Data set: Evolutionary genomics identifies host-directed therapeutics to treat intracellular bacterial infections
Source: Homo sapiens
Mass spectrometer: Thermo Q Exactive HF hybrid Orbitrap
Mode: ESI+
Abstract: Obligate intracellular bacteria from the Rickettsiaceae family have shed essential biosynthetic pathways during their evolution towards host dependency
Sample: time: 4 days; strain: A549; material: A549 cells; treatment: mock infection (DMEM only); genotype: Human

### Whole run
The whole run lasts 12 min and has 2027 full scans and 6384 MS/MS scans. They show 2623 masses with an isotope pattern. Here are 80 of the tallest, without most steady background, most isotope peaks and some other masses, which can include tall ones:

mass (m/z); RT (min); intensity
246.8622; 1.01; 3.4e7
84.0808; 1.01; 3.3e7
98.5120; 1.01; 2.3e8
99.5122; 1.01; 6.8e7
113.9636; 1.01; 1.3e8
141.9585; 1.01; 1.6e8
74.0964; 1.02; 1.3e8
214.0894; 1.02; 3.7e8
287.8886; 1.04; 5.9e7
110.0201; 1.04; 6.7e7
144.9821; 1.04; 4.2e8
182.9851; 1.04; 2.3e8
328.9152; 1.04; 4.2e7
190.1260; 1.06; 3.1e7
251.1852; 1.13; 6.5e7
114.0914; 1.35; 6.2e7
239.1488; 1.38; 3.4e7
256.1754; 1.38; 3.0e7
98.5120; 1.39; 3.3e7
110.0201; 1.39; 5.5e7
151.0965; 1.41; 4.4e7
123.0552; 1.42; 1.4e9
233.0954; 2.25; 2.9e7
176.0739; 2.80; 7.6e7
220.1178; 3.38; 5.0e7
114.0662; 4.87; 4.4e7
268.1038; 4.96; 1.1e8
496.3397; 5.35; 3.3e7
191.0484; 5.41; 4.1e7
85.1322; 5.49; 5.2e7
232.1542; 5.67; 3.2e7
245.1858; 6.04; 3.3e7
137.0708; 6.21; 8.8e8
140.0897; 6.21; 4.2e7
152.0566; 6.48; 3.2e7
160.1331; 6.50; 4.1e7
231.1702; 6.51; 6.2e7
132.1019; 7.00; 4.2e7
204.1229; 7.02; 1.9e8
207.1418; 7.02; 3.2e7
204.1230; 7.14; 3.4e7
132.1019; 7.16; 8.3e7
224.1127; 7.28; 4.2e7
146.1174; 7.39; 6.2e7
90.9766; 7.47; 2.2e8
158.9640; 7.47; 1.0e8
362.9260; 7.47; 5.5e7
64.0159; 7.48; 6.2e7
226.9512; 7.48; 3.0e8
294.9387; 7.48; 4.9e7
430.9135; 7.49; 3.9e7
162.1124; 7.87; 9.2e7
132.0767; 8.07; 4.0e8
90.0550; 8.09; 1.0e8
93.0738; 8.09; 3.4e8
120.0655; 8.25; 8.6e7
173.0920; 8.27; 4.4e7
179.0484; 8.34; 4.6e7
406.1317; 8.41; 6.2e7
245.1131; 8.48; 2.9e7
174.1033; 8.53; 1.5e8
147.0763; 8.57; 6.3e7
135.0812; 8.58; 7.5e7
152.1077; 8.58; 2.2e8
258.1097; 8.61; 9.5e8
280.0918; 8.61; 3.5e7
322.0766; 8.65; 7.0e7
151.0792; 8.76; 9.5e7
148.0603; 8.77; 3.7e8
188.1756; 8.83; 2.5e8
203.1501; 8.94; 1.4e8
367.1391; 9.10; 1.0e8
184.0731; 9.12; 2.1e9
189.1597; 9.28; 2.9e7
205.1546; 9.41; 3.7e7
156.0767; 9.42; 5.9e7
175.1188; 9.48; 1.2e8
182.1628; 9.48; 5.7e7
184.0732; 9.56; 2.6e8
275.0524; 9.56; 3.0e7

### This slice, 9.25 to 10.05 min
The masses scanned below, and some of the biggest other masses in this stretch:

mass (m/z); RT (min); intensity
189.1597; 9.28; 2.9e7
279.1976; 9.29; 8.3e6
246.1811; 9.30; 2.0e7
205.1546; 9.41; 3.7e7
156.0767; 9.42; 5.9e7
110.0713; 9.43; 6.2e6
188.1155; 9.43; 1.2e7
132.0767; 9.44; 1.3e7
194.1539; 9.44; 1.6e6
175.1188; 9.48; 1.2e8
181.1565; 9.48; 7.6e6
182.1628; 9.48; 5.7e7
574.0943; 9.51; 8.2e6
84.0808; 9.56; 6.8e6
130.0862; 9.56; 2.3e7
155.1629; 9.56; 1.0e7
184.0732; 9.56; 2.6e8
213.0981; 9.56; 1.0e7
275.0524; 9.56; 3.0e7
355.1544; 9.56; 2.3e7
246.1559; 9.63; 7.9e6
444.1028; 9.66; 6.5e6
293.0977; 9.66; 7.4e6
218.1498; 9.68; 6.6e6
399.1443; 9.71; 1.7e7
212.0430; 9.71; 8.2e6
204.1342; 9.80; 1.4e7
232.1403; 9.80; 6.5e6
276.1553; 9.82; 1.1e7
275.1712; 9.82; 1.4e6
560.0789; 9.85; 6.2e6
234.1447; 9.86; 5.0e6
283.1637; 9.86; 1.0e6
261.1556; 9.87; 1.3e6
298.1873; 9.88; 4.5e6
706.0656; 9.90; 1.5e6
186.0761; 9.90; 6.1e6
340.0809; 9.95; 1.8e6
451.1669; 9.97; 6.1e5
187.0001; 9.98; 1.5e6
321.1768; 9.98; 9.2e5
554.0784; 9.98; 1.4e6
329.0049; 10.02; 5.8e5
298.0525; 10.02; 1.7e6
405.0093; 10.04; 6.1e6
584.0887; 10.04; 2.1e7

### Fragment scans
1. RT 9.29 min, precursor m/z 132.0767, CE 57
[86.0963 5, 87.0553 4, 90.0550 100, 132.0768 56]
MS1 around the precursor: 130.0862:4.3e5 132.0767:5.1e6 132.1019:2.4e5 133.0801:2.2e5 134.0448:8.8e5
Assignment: Fragments: 90.0550 C3H8NO2+, 87.0553 C3H7N2O+. Likely Creatine, CN(CC(=O)O)C(=N)N (C4H9N3O2, [M+H]+). (p = 0.85). Class: Carboxylic acids and derivatives.
Possible structures for C4H9N3O2 [M+H]+ (probability):
  Creatine, CN(CC(=O)O)C(=N)N, p=85%
  something else, p=15%

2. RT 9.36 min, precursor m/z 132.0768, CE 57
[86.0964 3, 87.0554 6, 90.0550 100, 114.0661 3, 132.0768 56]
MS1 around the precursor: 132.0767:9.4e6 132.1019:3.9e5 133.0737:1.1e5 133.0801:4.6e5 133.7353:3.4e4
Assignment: Likely Creatine, CN(CC(=O)O)C(=N)N (C4H9N3O2, [M+H]+). (p = 0.85). Class: Carboxylic acids and derivatives.
Possible structures for C4H9N3O2 [M+H]+ (probability):
  Creatine, CN(CC(=O)O)C(=N)N, p=85%
  something else, p=15%

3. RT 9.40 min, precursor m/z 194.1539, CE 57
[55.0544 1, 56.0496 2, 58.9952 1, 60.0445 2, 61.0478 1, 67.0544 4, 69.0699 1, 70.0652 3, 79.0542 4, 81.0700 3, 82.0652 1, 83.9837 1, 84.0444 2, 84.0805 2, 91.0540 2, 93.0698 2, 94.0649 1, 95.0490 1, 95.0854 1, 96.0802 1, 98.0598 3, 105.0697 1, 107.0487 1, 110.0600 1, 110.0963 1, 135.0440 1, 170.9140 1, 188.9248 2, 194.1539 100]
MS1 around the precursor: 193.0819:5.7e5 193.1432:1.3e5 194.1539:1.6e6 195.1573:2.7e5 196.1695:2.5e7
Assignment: Peaks explained: 79.0542 C6H7+, 67.0544 C5H7+. C12H20NO+; most likely C12H19NO as [M+H]+. No structure assigned. (p = 0.82).
Possible structures for C12H19NO [M+H]+ (probability):
  1-azatricyclo[7.3.1.05,13]tridecan-2-one, O=C1CCC2CCCC3CCCN1C32, p=15%
  4-methyl-9-azatricyclo[7.3.0.03,5]dodecan-8-one, CC1C2CCC(=O)N3CCCC3CC12, p=6%
  C=CCC1CCCC(=O)N2CCCC12, p=5%
  something else, p=74%

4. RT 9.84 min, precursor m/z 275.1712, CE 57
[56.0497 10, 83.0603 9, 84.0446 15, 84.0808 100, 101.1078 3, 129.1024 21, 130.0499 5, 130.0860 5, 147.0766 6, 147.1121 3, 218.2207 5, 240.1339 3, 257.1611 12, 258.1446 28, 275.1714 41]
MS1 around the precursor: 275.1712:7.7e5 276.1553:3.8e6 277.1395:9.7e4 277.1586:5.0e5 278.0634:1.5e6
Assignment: Losses from the precursor: NH3 to 258.1446, H2O to 257.1611. Fragments: 258.1446 C11H20N3O4+, 129.1024 C6H13N2O+, 84.0808 C5H10N+. Tentatively Gln-Lys, NCCCCC(NC(=O)C(N)CCC(N)=O)C(=O)O or a related isomer (C11H22N4O4, [M+H]+). (p = 0.66) Class: Carboxylic acids and derivatives.

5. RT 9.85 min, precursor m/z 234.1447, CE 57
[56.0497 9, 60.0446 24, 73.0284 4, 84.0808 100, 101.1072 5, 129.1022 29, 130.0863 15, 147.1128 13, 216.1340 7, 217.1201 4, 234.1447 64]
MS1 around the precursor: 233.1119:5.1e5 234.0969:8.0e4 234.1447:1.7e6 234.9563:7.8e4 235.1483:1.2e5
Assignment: Fragment formulas: 129.1022 C6H13N2O+, 84.0808 C5H10N+, 60.0446 C2H6NO+. [M+H]+ of C9H19N3O4; probably Seryl-lysine, NCCCCC(NC(=O)C(N)CO)C(=O)O or a near isomer. (p = 0.78) Class: Carboxylic acids and derivatives.

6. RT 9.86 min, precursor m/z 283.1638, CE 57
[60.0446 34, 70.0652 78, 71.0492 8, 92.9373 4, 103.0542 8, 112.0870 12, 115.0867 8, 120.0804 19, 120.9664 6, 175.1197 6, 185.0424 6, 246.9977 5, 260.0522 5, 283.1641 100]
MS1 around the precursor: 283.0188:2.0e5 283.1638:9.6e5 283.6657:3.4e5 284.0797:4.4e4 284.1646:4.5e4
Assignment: Small ions: 120.0804 C8H10N+, 112.0870 C5H10N3+, 103.0542 C8H7+, 70.0652 C4H8N+, 60.0446 C2H6NO+. No formula scored well. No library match.

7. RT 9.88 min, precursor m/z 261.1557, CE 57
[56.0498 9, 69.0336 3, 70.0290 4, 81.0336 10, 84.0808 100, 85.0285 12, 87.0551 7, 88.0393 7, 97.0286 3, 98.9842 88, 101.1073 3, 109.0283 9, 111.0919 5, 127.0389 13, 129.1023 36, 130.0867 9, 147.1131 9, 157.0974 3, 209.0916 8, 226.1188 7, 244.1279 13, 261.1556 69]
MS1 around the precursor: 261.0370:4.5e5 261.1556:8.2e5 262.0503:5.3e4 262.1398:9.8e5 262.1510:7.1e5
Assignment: Assigned product ions: 129.1023 C6H13N2O+, 127.0389 C6H7O3+, 85.0285 C4H5O2+, 84.0808 C5H10N+. Tentatively Asparaginyl-Lysine, NCCCCC(NC(=O)C(N)CC(N)=O)C(=O)O or a related isomer (C10H20N4O4, [M+H]+). (p = 0.50) Class: Carboxylic acids and derivatives.

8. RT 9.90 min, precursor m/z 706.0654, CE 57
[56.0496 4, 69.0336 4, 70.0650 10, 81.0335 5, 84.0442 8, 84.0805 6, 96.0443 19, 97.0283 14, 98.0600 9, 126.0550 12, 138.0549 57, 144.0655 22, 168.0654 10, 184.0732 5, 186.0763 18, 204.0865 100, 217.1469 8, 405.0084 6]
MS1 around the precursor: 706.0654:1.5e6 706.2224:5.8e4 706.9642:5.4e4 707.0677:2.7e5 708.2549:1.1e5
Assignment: Small ions: 144.0655 C6H10NO3+, 138.0549 C7H8NO2+, 126.0550 C6H8NO2+, 97.0283 C5H5O2+, 96.0443 C5H6NO+. No formula scored well. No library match.

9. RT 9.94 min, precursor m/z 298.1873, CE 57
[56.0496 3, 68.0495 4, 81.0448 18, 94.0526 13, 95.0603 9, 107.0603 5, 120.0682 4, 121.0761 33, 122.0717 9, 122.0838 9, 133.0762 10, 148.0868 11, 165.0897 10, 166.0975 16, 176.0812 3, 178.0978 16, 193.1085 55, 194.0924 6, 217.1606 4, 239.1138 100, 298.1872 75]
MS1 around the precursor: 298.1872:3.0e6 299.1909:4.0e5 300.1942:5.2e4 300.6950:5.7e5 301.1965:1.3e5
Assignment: Losses from the precursor: C3H9N to 239.1138. Peaks explained: 239.1138 C10H15N4O3+, 193.1085 C9H13N4O+, 121.0761 C7H9N2+. Likely Diphthamide, C[N+](C)(C)C(CCc1nc(CC(N)C(=O)O)c[nH]1)C(N)=O (C13H24N5O3, [M]+). (p = 0.71).
Possible structures for C13H24N5O3 [M]+ (probability):
  Diphthamide, C[N+](C)(C)C(CCc1nc(CC(N)C(=O)O)c[nH]1)C(N)=O, p=71%
  something else, p=29%

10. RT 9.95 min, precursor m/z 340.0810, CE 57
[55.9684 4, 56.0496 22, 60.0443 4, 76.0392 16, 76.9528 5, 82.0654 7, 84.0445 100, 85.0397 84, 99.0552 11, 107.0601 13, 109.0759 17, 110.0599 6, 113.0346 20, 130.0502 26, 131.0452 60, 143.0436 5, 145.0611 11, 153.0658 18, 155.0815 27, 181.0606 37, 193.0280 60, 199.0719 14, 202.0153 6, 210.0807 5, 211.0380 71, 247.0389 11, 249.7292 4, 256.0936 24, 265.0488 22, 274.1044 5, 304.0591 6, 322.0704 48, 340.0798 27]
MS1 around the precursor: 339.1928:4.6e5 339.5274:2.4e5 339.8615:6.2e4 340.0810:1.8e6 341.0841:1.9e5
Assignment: Losses from the precursor: H2O to 322.0704, C2H5NO2 to 265.0488, C5H7NO3 to 211.0380. Assigned product ions: 211.0380 C5H11N2O5S+, 85.0397 C3H5N2O+, 84.0445 C4H6NO+. [M+H]+ of C10H17N3O8S; probably NC(CCC(=O)NC(CS(=O)O)C(=O)NCC(=O)O)C(=O)O or a near isomer. (p = 0.73) Class: Carboxylic acids and derivatives.

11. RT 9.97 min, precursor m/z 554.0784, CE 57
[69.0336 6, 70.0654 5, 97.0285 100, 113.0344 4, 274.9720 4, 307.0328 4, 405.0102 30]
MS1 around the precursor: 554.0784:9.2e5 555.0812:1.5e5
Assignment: Fragment formulas: 405.0102 C9H15N2O12P2+, 97.0285 C5H5O2+. C14H26N3O16P2+; most likely C14H22N2O16P2 as [M+NH4]+. No structure assigned. (p = 0.98) Class: Pyrimidine nucleotides.

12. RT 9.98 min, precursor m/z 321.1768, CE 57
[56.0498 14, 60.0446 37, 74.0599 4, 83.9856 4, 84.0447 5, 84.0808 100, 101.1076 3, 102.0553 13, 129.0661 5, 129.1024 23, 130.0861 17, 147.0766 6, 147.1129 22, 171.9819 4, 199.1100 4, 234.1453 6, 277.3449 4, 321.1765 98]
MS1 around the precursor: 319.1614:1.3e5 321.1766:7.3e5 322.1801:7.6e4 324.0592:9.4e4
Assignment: Assigned ions: 84.0808 C5H10N+, 60.0446 C2H6NO+. Tentatively serylseryllysine, NCCCCC(NC(=O)C(CO)NC(=O)C(N)CO)C(=O)O or a related isomer (C12H24N4O6, [M+H]+). (p = 0.53) Class: Polypeptides.

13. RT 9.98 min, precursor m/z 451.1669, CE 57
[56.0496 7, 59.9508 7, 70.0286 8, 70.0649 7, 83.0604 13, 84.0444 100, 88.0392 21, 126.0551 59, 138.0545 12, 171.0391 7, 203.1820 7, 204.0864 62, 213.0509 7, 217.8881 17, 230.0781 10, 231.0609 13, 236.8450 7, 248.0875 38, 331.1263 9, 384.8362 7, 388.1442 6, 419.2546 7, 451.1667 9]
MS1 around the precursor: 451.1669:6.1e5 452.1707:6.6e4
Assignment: Losses from the precursor: C8H13NO5 to 248.0875. Assigned product ions: 204.0864 C8H14NO5+, 126.0551 C6H8NO2+, 84.0444 C4H6NO+. Tentative composition C16H27N4O11+. (p = 0.52).
Possible structures for C16H26N4O11 [M+H]+ (probability):
  CC(=O)NC1C(NC(=O)CC(N)C(=O)NC(CC(=O)O)C(=O)O)OC(CO)C(O)C1O (in silico), p=8%
  CC(=O)NC1C(NC(=O)CC(NC(=O)C(N)CC(=O)O)C(=O)O)OC(CO)C(O)C1O (in silico), p=4%
  something else, p=88%

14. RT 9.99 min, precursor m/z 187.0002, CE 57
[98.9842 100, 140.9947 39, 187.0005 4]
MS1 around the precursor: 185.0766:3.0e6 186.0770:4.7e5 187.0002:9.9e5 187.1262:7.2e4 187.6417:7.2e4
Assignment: Losses from the precursor: CH2O2 to 140.9947. Fragment formulas: 140.9947 C2H6O5P+, 98.9842 H4O4P+. Likely 3-phosphoglyceric acid, O=C(O)C(O)COP(=O)(O)O (C3H7O7P, [M+H]+). (p = 0.72). Class: Organooxygen compounds.
Possible structures for C3H7O7P [M+H]+ (probability):
  3-phosphoglyceric acid, O=C(O)C(O)COP(=O)(O)O, p=72%
  2-phosphoglyceric acid, O=C(O)C(CO)OP(=O)(O)O, p=7%
  something else, p=21%

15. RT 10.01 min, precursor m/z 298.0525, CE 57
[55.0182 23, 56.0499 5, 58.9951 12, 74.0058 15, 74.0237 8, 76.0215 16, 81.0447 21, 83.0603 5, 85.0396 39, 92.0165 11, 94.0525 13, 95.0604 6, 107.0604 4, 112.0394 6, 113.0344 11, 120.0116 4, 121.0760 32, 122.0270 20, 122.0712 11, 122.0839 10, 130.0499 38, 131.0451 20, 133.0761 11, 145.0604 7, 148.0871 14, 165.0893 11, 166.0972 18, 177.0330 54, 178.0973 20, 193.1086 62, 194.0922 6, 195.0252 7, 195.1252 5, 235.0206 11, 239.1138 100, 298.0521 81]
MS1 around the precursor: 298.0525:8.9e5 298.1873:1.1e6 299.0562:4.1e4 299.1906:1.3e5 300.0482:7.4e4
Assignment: Fragment formulas: 177.0330 C5H9N2O3S+, 130.0499 C5H8NO3+, 121.0760 C7H9N2+, 85.0396 C3H5N2O+. Ion formula C8H16N3O5S2+; adduct and structure open. (p = 0.94) Class: Carboxylic acids and derivatives. The spectrum may be mixed.

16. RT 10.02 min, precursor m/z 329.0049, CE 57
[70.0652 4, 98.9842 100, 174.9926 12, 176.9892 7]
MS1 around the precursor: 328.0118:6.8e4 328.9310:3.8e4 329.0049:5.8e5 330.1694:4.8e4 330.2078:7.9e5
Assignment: Tentative composition C9H19Cl3O4P+. The selected precursor is its M+2 isotope peak. (p = 0.76)

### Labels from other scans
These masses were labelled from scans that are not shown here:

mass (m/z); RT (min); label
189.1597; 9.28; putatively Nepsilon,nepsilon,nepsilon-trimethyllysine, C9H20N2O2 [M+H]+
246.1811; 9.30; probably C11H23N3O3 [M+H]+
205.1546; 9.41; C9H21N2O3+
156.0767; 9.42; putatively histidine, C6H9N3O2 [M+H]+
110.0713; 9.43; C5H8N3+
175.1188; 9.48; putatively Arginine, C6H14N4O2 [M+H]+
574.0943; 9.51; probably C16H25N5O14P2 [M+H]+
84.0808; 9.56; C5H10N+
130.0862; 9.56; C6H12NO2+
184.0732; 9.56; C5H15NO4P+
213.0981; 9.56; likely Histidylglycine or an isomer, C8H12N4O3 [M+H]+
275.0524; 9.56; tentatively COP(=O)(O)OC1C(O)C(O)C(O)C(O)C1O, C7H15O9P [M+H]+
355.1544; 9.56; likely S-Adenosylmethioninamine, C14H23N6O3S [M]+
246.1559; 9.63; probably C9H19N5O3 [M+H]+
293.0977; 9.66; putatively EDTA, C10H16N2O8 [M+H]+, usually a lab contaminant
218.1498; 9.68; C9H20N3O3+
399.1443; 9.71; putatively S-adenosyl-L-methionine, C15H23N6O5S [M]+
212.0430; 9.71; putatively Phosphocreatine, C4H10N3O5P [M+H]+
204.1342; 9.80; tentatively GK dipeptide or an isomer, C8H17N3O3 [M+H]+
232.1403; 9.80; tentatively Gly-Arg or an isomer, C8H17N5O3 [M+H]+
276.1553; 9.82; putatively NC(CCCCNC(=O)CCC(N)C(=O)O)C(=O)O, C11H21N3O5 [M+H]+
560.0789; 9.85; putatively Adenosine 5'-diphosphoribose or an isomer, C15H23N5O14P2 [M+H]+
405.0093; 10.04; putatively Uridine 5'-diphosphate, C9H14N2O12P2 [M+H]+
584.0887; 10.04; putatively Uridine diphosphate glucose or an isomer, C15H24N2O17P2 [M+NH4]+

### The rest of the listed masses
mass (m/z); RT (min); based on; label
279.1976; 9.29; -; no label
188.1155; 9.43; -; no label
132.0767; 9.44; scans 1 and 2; likely Creatine, C4H9N3O2 [M+H]+
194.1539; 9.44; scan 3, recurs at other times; probably C12H19NO [M+H]+ (perhaps background, or a peak's tail)
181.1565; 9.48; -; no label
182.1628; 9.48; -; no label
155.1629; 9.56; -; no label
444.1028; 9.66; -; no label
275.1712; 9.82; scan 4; tentatively Gln-Lys or an isomer, C11H22N4O4 [M+H]+
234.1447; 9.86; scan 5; likely Seryl-lysine or an isomer, C9H19N3O4 [M+H]+
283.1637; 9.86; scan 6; no label
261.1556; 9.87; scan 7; tentatively Asparaginyl-Lysine or an isomer, C10H20N4O4 [M+H]+
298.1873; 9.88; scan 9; likely Diphthamide, C13H24N5O3 [M]+
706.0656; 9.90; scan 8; no label
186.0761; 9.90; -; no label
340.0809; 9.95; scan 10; likely NC(CCC(=O)NC(CS(=O)O)C(=O)NCC(=O)O)C(=O)O or an isomer, C10H17N3O8S [M+H]+
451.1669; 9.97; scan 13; tentatively C16H27N4O11+
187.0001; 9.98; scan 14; likely 3-phosphoglyceric acid, C3H7O7P [M+H]+
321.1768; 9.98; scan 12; tentatively serylseryllysine or an isomer, C12H24N4O6 [M+H]+
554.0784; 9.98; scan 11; probably C14H22N2O16P2 [M+NH4]+
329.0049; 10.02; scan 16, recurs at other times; perhaps an isotope peak of C9H19Cl3O4P+ (perhaps background, or a peak's tail)
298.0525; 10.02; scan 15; C8H16N3O5S2+ (the spectrum may be mixed)